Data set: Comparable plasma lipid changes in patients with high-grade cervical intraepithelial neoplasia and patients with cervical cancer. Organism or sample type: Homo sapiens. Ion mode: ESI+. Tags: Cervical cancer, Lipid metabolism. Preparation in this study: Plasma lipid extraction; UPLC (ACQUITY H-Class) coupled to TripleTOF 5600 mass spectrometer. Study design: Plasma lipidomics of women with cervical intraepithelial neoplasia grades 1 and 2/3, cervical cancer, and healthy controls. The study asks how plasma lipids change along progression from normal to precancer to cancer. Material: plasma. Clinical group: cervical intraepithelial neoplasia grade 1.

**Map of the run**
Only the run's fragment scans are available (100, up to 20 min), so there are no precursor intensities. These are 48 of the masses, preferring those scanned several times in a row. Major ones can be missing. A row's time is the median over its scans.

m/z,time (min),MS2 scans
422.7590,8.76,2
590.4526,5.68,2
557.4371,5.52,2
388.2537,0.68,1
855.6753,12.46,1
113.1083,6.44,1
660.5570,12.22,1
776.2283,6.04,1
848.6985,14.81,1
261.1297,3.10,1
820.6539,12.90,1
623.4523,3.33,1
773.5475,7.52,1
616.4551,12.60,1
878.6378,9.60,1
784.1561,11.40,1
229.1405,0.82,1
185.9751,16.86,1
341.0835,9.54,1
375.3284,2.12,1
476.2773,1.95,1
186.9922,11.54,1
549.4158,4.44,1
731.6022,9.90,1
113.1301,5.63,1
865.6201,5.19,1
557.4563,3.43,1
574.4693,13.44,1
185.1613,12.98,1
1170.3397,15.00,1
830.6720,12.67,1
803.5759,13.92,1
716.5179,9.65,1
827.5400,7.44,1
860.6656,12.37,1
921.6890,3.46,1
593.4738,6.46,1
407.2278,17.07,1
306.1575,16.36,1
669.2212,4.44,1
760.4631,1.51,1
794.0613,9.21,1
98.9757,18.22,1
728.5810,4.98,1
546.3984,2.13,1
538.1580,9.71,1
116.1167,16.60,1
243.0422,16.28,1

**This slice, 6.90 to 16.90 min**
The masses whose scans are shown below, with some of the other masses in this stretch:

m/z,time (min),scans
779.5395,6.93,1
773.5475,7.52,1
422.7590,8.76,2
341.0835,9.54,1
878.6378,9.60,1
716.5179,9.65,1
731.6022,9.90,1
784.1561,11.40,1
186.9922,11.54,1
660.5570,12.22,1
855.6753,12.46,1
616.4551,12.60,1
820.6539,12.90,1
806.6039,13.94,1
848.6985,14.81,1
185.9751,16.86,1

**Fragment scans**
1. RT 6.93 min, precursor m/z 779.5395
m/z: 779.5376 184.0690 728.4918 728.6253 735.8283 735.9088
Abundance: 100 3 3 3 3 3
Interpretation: Tentative composition C44H77NO8P+. The selected precursor is its M+1 isotope peak.

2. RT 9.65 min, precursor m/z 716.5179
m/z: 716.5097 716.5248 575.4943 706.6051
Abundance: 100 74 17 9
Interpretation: Tentative composition C39H75NO8P+.

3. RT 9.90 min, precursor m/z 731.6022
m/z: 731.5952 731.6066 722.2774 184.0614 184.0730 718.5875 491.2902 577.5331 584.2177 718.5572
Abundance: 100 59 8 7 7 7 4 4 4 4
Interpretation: Tentative composition C41H84N2O6P+.

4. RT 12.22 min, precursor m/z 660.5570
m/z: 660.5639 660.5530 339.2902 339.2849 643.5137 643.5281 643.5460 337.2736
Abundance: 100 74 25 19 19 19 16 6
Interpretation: Tentative composition C41H74NO5+. This scan alone may not settle the call.
Peaks:
337.2736: C21H37O3+
339.2902: C21H39O3+
643.5281: C41H71O5+ loss of NH3
660.5530: C41H74NO5+ precursor
660.5639: C41H74NO5+ precursor

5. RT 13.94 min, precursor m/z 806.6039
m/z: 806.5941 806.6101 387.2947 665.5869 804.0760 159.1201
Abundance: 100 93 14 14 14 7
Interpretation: Probably PE O-42:6, C47H84NO7P, as [M+H]+.
Peaks:
665.5869: C45H77O3+
806.6101: C47H85NO7P+ precursor

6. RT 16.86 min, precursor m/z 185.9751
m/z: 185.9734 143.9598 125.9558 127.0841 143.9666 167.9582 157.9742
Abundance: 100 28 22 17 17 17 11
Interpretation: Reads as inorganic or metal-containing ion.

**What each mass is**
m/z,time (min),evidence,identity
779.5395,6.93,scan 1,perhaps an isotope peak of C44H77NO8P+
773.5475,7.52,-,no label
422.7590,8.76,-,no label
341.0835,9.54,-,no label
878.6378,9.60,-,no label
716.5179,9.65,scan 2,tentatively C39H75NO8P+
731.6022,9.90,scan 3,tentatively C41H84N2O6P+
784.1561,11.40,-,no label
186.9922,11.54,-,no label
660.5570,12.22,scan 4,tentatively C41H74NO5+
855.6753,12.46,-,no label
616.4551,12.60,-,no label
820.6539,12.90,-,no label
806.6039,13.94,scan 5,"likely PE O-42:6, C47H84NO7P [M+H]+"
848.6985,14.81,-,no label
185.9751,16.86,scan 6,probably an inorganic or metal-containing ion